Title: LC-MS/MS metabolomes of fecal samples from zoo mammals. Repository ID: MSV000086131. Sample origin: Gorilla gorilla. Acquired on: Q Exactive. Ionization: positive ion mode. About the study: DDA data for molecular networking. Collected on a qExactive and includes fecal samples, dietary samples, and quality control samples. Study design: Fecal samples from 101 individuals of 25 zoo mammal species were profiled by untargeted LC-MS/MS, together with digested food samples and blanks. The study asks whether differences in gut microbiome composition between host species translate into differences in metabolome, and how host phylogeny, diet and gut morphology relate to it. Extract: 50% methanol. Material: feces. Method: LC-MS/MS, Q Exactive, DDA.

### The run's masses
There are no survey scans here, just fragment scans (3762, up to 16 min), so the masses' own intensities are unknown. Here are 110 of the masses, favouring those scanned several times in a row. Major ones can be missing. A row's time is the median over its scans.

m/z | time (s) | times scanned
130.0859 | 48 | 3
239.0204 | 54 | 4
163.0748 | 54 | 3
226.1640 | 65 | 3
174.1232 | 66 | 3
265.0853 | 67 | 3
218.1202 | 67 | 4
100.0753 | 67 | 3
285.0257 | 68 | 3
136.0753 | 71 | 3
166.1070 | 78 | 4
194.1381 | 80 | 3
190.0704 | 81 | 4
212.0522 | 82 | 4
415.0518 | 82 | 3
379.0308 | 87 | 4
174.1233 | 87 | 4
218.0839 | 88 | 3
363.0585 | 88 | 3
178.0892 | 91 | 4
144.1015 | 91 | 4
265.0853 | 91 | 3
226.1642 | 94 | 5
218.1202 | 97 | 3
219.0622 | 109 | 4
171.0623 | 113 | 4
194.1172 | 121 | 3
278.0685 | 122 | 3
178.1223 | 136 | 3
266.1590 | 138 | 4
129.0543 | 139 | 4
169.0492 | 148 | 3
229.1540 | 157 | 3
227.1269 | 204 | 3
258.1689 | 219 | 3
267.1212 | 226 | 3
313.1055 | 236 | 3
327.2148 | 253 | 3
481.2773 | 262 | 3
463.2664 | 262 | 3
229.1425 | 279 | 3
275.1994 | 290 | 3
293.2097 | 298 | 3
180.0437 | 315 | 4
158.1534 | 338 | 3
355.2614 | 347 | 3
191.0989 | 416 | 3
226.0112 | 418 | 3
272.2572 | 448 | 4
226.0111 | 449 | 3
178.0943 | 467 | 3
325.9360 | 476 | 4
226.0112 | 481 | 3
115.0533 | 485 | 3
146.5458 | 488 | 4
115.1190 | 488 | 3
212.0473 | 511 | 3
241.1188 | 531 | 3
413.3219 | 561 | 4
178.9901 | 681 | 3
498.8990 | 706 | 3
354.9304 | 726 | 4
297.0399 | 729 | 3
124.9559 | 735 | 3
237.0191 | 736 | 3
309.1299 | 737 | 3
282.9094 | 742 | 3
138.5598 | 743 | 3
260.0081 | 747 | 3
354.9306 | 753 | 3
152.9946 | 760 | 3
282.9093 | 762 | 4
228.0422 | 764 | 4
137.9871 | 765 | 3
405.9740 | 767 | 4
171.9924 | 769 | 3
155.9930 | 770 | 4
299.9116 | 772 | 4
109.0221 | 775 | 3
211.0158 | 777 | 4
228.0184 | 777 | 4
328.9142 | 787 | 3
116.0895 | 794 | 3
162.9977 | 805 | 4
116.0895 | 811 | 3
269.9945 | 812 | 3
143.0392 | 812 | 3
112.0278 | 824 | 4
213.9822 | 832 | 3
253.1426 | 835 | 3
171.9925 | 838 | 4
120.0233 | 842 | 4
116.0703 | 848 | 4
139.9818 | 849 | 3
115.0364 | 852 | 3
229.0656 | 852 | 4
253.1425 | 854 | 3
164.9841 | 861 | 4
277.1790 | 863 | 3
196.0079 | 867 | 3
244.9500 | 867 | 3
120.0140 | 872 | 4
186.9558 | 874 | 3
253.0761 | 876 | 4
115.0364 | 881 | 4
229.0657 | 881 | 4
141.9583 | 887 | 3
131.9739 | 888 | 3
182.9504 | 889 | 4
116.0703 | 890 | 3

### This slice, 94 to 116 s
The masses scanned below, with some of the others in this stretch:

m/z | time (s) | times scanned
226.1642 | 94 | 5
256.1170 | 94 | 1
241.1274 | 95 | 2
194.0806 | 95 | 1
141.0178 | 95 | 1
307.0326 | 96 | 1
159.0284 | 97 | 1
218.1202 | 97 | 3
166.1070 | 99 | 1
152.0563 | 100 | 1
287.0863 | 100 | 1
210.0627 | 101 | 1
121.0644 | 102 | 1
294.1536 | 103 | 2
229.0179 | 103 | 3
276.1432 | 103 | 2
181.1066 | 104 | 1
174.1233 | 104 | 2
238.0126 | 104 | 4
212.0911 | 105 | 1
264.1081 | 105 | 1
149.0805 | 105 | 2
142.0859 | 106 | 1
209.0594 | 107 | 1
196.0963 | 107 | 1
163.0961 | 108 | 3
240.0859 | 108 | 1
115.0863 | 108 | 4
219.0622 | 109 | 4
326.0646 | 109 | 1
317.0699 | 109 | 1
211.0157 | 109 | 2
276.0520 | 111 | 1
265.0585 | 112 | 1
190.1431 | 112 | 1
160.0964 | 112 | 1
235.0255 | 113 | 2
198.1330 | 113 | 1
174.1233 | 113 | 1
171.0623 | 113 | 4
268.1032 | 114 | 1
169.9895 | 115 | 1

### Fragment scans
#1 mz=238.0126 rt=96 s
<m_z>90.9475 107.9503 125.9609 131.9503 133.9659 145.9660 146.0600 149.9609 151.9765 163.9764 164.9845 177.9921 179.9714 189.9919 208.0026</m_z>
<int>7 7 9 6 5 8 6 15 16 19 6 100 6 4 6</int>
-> Reads as inorganic or metal-containing ion. (p = 0.80)

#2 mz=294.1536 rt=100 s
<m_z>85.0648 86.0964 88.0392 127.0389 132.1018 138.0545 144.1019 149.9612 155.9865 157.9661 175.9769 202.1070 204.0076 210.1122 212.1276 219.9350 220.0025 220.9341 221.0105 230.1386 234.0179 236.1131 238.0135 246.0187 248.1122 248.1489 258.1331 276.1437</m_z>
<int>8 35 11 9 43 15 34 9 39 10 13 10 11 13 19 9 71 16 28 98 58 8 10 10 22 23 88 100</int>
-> Likely formula C12H23NO7 ([M+H]+, ion C12H24NO7+). (p = 0.80).
Peak assignments: 85.0648 C5H9O+; 86.0964 C5H12N+; 88.0392 C3H6NO2+; 127.0389 C6H7O3+; 132.1018 C6H14NO2+; 138.0545 C7H8NO2+; 144.1019 C7H14NO2+; 202.1070 C9H16NO4+ (loss of C3H8O3); 210.1122 C11H16NO3+; 212.1276 C11H18NO3+; 230.1386 C11H20NO4+ (loss of CH2O2 + H2O); 236.1131 C9H18NO6+ (loss of C3H6O); 248.1122 C10H18NO6+ (loss of C2H6O); 248.1489 C11H22NO5+ (loss of CH2O2); 258.1331 C12H20NO5+ (loss of 2 H2O); 276.1437 C12H22NO6+ (loss of H2O)

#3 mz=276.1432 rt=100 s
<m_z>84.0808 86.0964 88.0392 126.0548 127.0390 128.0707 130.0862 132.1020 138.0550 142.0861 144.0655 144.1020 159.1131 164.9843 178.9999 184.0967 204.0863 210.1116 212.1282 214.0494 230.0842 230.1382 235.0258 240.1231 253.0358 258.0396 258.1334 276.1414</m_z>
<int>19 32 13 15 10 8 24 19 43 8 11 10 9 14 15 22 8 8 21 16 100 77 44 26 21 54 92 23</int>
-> Elutes with scan 2, and the two masses fit one molecule, C12H23NO7, as [M+H]+ there and [M+H-H2O]+ here. The ion is then C12H22NO6+.
Structure candidates for C12H23NO7 [M+H-H2O]+, most likely first: CC(C)CC(NC(C=O)C(O)C(O)C(O)CO)C(=O)O: 0.23; CC(C)CC(NCC(=O)C(O)C(O)C(O)CO)C(=O)O: 0.05; none of these: 0.72
Peak assignments: 84.0808 C5H10N+; 86.0964 C5H12N+; 88.0392 C3H6NO2+; 126.0548 C6H8NO2+; 127.0390 C6H7O3+; 128.0707 C6H10NO2+; 130.0862 C6H12NO2+; 132.1020 C6H14NO2+; 138.0550 C7H8NO2+; 142.0861 C7H12NO2+; 144.0655 C6H10NO3+; 144.1020 C7H14NO2+; 184.0967 C9H14NO3+ (loss of C3H8O3); 204.0863 C8H14NO5+ (loss of C4H8O); 210.1116 C11H16NO3+; 212.1282 C11H18NO3+ (loss of CH2O2 + H2O); 230.1382 C11H20NO4+ (loss of CH2O2); 240.1231 C12H18NO4+ (loss of 2 H2O); 258.1334 C12H20NO5+ (loss of H2O); 276.1414 C12H22NO6+ (precursor)

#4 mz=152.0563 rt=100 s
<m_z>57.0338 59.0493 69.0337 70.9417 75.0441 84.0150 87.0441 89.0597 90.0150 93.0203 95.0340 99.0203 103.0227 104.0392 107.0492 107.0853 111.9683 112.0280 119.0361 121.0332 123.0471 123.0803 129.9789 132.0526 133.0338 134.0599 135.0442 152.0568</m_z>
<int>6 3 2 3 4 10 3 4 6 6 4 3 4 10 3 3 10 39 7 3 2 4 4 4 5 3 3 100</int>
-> Ion formula probably C5H6N5O+. This spectrum alone may not be enough to confirm it.

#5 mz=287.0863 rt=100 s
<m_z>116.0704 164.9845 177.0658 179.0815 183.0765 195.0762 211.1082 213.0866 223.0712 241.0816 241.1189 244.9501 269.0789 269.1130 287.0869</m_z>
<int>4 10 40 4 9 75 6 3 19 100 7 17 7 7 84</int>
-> Likely formula C11H14N2O7 ([M+H]+, ion C11H15N2O7+). (p = 0.83).
Peak assignments: 177.0658 C9H9N2O2+; 183.0765 C8H11N2O3+; 195.0762 C9H11N2O3+ (loss of C2H4O4); 223.0712 C10H11N2O4+ (loss of CH2O2 + H2O); 241.0816 C10H13N2O5+ (loss of CH2O2); 287.0869 C11H15N2O7+ (precursor)

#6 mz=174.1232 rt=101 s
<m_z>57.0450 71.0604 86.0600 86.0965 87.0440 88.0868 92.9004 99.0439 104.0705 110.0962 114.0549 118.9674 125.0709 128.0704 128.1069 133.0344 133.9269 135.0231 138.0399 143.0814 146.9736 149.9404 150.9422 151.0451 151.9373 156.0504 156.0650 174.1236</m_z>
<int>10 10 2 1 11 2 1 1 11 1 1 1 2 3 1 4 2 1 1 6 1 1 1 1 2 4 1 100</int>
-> Likely formula C7H15N3O2 ([M+H]+, ion C7H16N3O2+). (p = 0.90). Likely class: Carboxylic acids and derivatives.
Structure candidates for C7H15N3O2 [M+H]+, most likely first: CN=C(NC)NCCCC(=O)O (in silico): 0.22; none of these: 0.78
Peak assignments: 57.0450 C2H5N2+; 71.0604 C3H7N2+; 86.0600 C4H8NO+ (loss of C3H8N2O); 86.0965 C5H12N+ (loss of C2H4N2O2); 87.0440 C4H7O2+ (loss of C3H9N3); 88.0868 C3H10N3+ (loss of C4H6O2); 99.0439 C5H7O2+ (loss of C2H9N3); 104.0705 C4H10NO2+ (loss of C3H6N2); 114.0549 C5H8NO2+ (loss of C2H8N2); 125.0709 C6H9N2O+; 128.0704 C6H10NO2+ (loss of CH6N2); 143.0814 C6H11N2O2+ (loss of CH5N); 174.1236 C7H16N3O2+ (precursor)

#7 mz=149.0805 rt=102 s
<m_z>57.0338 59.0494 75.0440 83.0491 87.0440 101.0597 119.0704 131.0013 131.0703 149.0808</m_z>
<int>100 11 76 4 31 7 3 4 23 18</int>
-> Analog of Ethylene glycol diglycidyl ether (C(COCC1CO1)OCC1CO1); mass difference -26.0157, -C2H2. So [M+H]+ of C6H12O4. Suggests C2H2 fewer. The link is tentative.
Peak assignments: 57.0338 C3H5O+ (loss of C3H8O3); 59.0494 C3H7O+ (loss of C3H6O3); 75.0440 C3H7O2+ (loss of C3H6O2); 83.0491 C5H7O+; 87.0440 C4H7O2+ (loss of C2H6O2); 101.0597 C5H9O2+ (loss of CH4O2); 119.0704 C5H11O3+ (loss of CH2O); 131.0703 C6H11O3+ (loss of H2O); 149.0808 C6H13O4+ (precursor)

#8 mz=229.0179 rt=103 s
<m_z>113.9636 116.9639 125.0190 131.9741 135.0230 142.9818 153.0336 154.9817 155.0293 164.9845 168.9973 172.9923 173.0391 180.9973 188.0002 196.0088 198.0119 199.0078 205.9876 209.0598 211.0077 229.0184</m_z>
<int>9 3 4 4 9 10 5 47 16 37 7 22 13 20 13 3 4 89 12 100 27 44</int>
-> Neutral losses: H2O to 211.0077, CH2O to 199.0078.

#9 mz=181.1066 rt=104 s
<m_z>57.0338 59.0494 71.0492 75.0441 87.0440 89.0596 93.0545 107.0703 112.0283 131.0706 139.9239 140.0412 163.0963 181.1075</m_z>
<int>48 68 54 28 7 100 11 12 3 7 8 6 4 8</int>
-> Likely formula C7H16O5 ([M+H]+, ion C7H17O5+). (p = 1.00).
Structure candidates for C7H16O5 [M+H]+, most likely first: 3-(2-hydroxy-3-methoxypropoxy)propane-1,2-diol, COCC(O)COCC(O)CO: 0.16; 3-[(2S)-3-hydroxy-2-methoxypropoxy]propane-1,2-diol, COC(CO)COCC(O)CO: 0.12; COCC(CO)OC(CO)CO (in silico): 0.05; 2-(2-hydroxy-3-methoxypropoxy)propane-1,3-diol, COCC(O)COC(CO)CO: 0.04; none of these: 0.63
Peak assignments: 57.0338 C3H5O+; 59.0494 C3H7O+; 71.0492 C4H7O+; 75.0441 C3H7O2+; 87.0440 C4H7O2+; 89.0596 C4H9O2+ (loss of C3H8O3); 93.0545 C3H9O3+ (loss of C4H8O2); 107.0703 C4H11O3+ (loss of C3H6O2); 131.0706 C6H11O3+; 181.1075 C7H17O5+ (precursor)

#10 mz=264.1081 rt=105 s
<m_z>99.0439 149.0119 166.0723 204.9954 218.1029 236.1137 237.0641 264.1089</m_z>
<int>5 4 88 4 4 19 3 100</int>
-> Likely formula C11H13N5O3 ([M+H]+, ion C11H14N5O3+). (p = 0.85).
Peak assignments: 99.0439 C5H7O2+; 166.0723 C6H8N5O+ (loss of C5H6O2); 218.1029 C10H12N5O+ (loss of CH2O2); 236.1137 C10H14N5O2+ (loss of CO); 264.1089 C11H14N5O3+ (precursor)

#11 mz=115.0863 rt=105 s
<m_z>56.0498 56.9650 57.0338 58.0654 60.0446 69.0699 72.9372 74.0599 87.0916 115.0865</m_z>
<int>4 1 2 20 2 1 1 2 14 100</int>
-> [M+H]+ of C5H10N2O; best candidate, uncertain: 1,3-Dimethyl-2-imidazolidinone, CN1CCN(C)C1=O. (p = 0.67).
Structure candidates for C5H10N2O [M+H]+, most likely first: 1,3-Dimethyl-2-imidazolidinone, CN1CCN(C)C1=O: 0.67; 1-methylpiperazin-2-one, CN1CCNCC1=O: 0.07; none of these: 0.26
Peak assignments: 56.0498 C3H6N+ (loss of C2H5NO); 57.0338 C3H5O+ (loss of C2H6N2); 58.0654 C3H8N+ (loss of C2H3NO); 60.0446 C2H6NO+ (loss of C3H5N); 74.0599 C3H8NO+ (loss of C2H3N); 87.0916 C4H11N2+ (loss of CO); 115.0865 C5H11N2O+ (precursor)

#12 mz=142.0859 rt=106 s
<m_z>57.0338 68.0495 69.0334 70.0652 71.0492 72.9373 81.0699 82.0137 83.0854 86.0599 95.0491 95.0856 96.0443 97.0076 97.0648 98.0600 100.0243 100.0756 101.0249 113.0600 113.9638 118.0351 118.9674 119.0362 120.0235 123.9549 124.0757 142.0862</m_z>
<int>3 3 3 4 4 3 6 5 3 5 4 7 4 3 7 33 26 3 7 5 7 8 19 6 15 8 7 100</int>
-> Ion formula probably C7H12NO2+.

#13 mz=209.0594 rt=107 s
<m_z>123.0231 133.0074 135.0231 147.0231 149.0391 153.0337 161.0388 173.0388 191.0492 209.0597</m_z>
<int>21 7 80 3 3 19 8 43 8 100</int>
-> Formula only (level 4): ion C14H9O2+; adduct uncertain.

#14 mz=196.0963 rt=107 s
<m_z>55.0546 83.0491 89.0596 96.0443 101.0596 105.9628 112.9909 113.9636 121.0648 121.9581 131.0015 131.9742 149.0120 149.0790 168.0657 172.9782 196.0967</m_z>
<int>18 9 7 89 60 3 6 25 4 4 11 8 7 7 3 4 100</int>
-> Composition C10H14NO3+; not identified further. (p = 0.99).
Structure candidates for C10H13NO3 [M+H]+, most likely first: 5-(4-oxo-1-pyridinyl)pentanoic acid, O=C(O)CCCCn1ccc(=O)cc1: 0.07; O=C([O-])CCCC[n+]1cccc(O)c1 (in silico): 0.03; none of these: 0.90
Peak assignments: 55.0546 C4H7+; 83.0491 C5H7O+; 89.0596 C4H9O2+; 96.0443 C5H6NO+; 101.0596 C5H9O2+ (loss of C5H5NO); 121.0648 C8H9O+ (loss of C2H5NO2); 196.0967 C10H14NO3+ (precursor)

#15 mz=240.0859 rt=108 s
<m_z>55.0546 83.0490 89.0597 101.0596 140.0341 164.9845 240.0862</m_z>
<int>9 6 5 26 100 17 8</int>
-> Likely formula C11H13NO5 ([M+H]+, ion C11H14NO5+). (p = 0.93). Likely class: Pyridines and derivatives.
Peak assignments: 55.0546 C4H7+; 83.0490 C5H7O+; 89.0597 C4H9O2+; 101.0596 C5H9O2+; 140.0341 C6H6NO3+; 240.0862 C11H14NO5+ (precursor)

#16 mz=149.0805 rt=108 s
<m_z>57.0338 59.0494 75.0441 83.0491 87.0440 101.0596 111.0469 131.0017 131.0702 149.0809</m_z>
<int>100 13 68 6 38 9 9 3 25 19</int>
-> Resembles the [M+H]+ spectrum of Ethylene glycol diglycidyl ether (C(COCC1CO1)OCC1CO1, m/z 175.0965); the precursor differs by -C2H2. So [M+H]+ of C6H12O4. Likely change: C2H2 fewer. The formula is firmer than the structure.
Peak assignments: 57.0338 C3H5O+ (loss of C3H8O3); 59.0494 C3H7O+ (loss of C3H6O3); 75.0441 C3H7O2+ (loss of C3H6O2); 83.0491 C5H7O+; 87.0440 C4H7O2+ (loss of C2H6O2); 101.0596 C5H9O2+ (loss of CH4O2); 131.0702 C6H11O3+ (loss of H2O); 149.0809 C6H13O4+ (precursor)

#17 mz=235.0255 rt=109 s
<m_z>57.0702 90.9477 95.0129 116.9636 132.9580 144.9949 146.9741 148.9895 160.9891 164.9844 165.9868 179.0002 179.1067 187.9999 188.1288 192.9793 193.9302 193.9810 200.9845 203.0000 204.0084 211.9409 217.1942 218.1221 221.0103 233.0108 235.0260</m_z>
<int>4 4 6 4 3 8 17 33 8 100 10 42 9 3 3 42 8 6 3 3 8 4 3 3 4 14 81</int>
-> Reads as iron adduct ion (FeC7H15O5+). (p = 0.94)

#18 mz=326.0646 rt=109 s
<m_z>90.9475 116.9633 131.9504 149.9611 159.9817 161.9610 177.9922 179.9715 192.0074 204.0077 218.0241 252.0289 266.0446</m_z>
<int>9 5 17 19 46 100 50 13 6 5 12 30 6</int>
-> Reads as iron adduct ion (FeC10H22O8+). (p = 0.85)

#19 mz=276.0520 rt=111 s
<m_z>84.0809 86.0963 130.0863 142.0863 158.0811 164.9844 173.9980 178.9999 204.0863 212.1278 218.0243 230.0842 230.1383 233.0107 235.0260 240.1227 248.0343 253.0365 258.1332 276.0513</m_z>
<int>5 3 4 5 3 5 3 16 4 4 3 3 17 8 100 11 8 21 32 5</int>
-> Reads as iron adduct ion (FeC9H18NO5+). (p = 0.74)

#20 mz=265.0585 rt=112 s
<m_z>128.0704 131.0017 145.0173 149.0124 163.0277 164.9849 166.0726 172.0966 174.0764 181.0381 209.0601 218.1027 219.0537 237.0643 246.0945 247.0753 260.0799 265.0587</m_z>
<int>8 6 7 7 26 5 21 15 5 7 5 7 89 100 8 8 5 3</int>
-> Reads as calcium adduct ion (CaC8H17O7+). (p = 0.57)

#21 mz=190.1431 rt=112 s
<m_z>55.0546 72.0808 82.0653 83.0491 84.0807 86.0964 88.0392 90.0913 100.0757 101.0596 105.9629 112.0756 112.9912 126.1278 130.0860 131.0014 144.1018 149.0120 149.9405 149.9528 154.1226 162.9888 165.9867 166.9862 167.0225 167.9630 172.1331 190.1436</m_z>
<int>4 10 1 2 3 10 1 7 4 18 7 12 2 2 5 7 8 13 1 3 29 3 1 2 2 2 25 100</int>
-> Likely formula C9H19NO3 ([M+H]+, ion C9H20NO3+). (p = 0.99).
Peak assignments: 55.0546 C4H7+; 72.0808 C4H10N+; 82.0653 C5H8N+; 83.0491 C5H7O+; 84.0807 C5H10N+; 86.0964 C5H12N+; 88.0392 C3H6NO2+; 90.0913 C4H12NO+; 100.0757 C5H10NO+ (loss of C4H10O2); 101.0596 C5H9O2+ (loss of C4H11NO); 112.0756 C6H10NO+; 126.1278 C8H16N+ (loss of CH2O2 + H2O); 130.0860 C6H12NO2+ (loss of C3H8O); 144.1018 C7H14NO2+ (loss of C2H6O); 154.1226 C9H16NO+ (loss of 2 H2O); 172.1331 C9H18NO2+ (loss of H2O); 190.1436 C9H20NO3+ (precursor)

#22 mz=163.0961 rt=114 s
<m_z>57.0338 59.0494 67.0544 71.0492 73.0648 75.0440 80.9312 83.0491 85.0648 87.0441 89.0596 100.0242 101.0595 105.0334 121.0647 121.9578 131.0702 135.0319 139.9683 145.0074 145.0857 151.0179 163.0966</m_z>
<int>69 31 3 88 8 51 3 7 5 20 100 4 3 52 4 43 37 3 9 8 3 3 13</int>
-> Likely formula C7H14O4 ([M+H]+, ion C7H15O4+). (p = 0.81).
Peak assignments: 57.0338 C3H5O+; 59.0494 C3H7O+; 71.0492 C4H7O+ (loss of C3H8O3); 73.0648 C4H9O+ (loss of C3H6O3); 75.0440 C3H7O2+ (loss of C4H8O2); 83.0491 C5H7O+; 85.0648 C5H9O+ (loss of C2H6O3); 87.0441 C4H7O2+ (loss of C3H8O2); 89.0596 C4H9O2+ (loss of C3H6O2); 131.0702 C6H11O3+ (loss of CH4O); 163.0966 C7H15O4+ (precursor)

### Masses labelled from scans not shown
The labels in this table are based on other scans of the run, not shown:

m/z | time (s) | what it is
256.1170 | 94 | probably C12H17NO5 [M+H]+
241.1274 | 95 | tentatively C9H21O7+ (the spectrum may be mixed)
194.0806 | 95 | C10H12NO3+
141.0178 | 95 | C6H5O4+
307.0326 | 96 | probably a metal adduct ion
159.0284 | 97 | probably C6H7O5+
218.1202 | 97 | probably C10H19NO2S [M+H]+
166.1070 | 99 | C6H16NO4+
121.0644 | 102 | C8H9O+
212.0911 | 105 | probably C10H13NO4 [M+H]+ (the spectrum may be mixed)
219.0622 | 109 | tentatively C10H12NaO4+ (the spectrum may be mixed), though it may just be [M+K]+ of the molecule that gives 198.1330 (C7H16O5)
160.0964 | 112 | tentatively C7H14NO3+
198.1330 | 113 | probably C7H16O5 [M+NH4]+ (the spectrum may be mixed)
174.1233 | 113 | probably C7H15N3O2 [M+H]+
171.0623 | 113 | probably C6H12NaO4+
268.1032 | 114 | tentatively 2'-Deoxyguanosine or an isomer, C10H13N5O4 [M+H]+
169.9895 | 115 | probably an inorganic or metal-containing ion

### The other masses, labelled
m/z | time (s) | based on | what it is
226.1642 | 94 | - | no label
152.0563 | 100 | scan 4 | tentatively C5H6N5O+
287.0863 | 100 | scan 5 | probably C11H14N2O7 [M+H]+
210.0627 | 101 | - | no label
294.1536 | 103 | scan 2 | probably C12H23NO7 [M+H]+
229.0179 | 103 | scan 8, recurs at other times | no label (perhaps background, or a peak's tail)
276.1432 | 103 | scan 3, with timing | probably [M+H-H2O]+ of the molecule that gives 294.1536 (C12H23NO7)
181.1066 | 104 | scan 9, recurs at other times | probably C7H16O5 [M+H]+ (perhaps background, or a peak's tail)
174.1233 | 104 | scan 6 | probably C7H15N3O2 [M+H]+
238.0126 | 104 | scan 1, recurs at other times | probably an inorganic or metal-containing ion (perhaps background, or a peak's tail)
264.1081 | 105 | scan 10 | probably C11H13N5O3 [M+H]+
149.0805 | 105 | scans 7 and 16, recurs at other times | probably C6H12O4 [M+H]+ (perhaps background, or a peak's tail)
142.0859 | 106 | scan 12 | tentatively C7H12NO2+
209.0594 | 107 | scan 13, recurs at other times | C14H9O2+ (perhaps background, or a peak's tail)
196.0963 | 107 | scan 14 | C10H14NO3+
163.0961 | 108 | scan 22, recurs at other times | probably C7H14O4 [M+H]+ (perhaps background, or a peak's tail)
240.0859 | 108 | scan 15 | probably C11H13NO5 [M+H]+
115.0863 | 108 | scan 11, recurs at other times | tentatively 1,3-Dimethyl-2-imidazolidinone, C5H10N2O [M+H]+ (perhaps background, or a peak's tail)
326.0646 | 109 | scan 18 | probably an iron adduct ion
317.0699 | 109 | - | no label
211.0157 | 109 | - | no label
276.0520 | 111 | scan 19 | probably an iron adduct ion
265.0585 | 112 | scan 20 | probably a calcium adduct ion
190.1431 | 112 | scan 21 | probably C9H19NO3 [M+H]+
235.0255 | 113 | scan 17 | probably an iron adduct ion

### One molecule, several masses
- At 103 s, 2 masses probably come from one molecule, C12H23NO7: 294.1536 [M+H]+ and 276.1432 [M+H-H2O]+.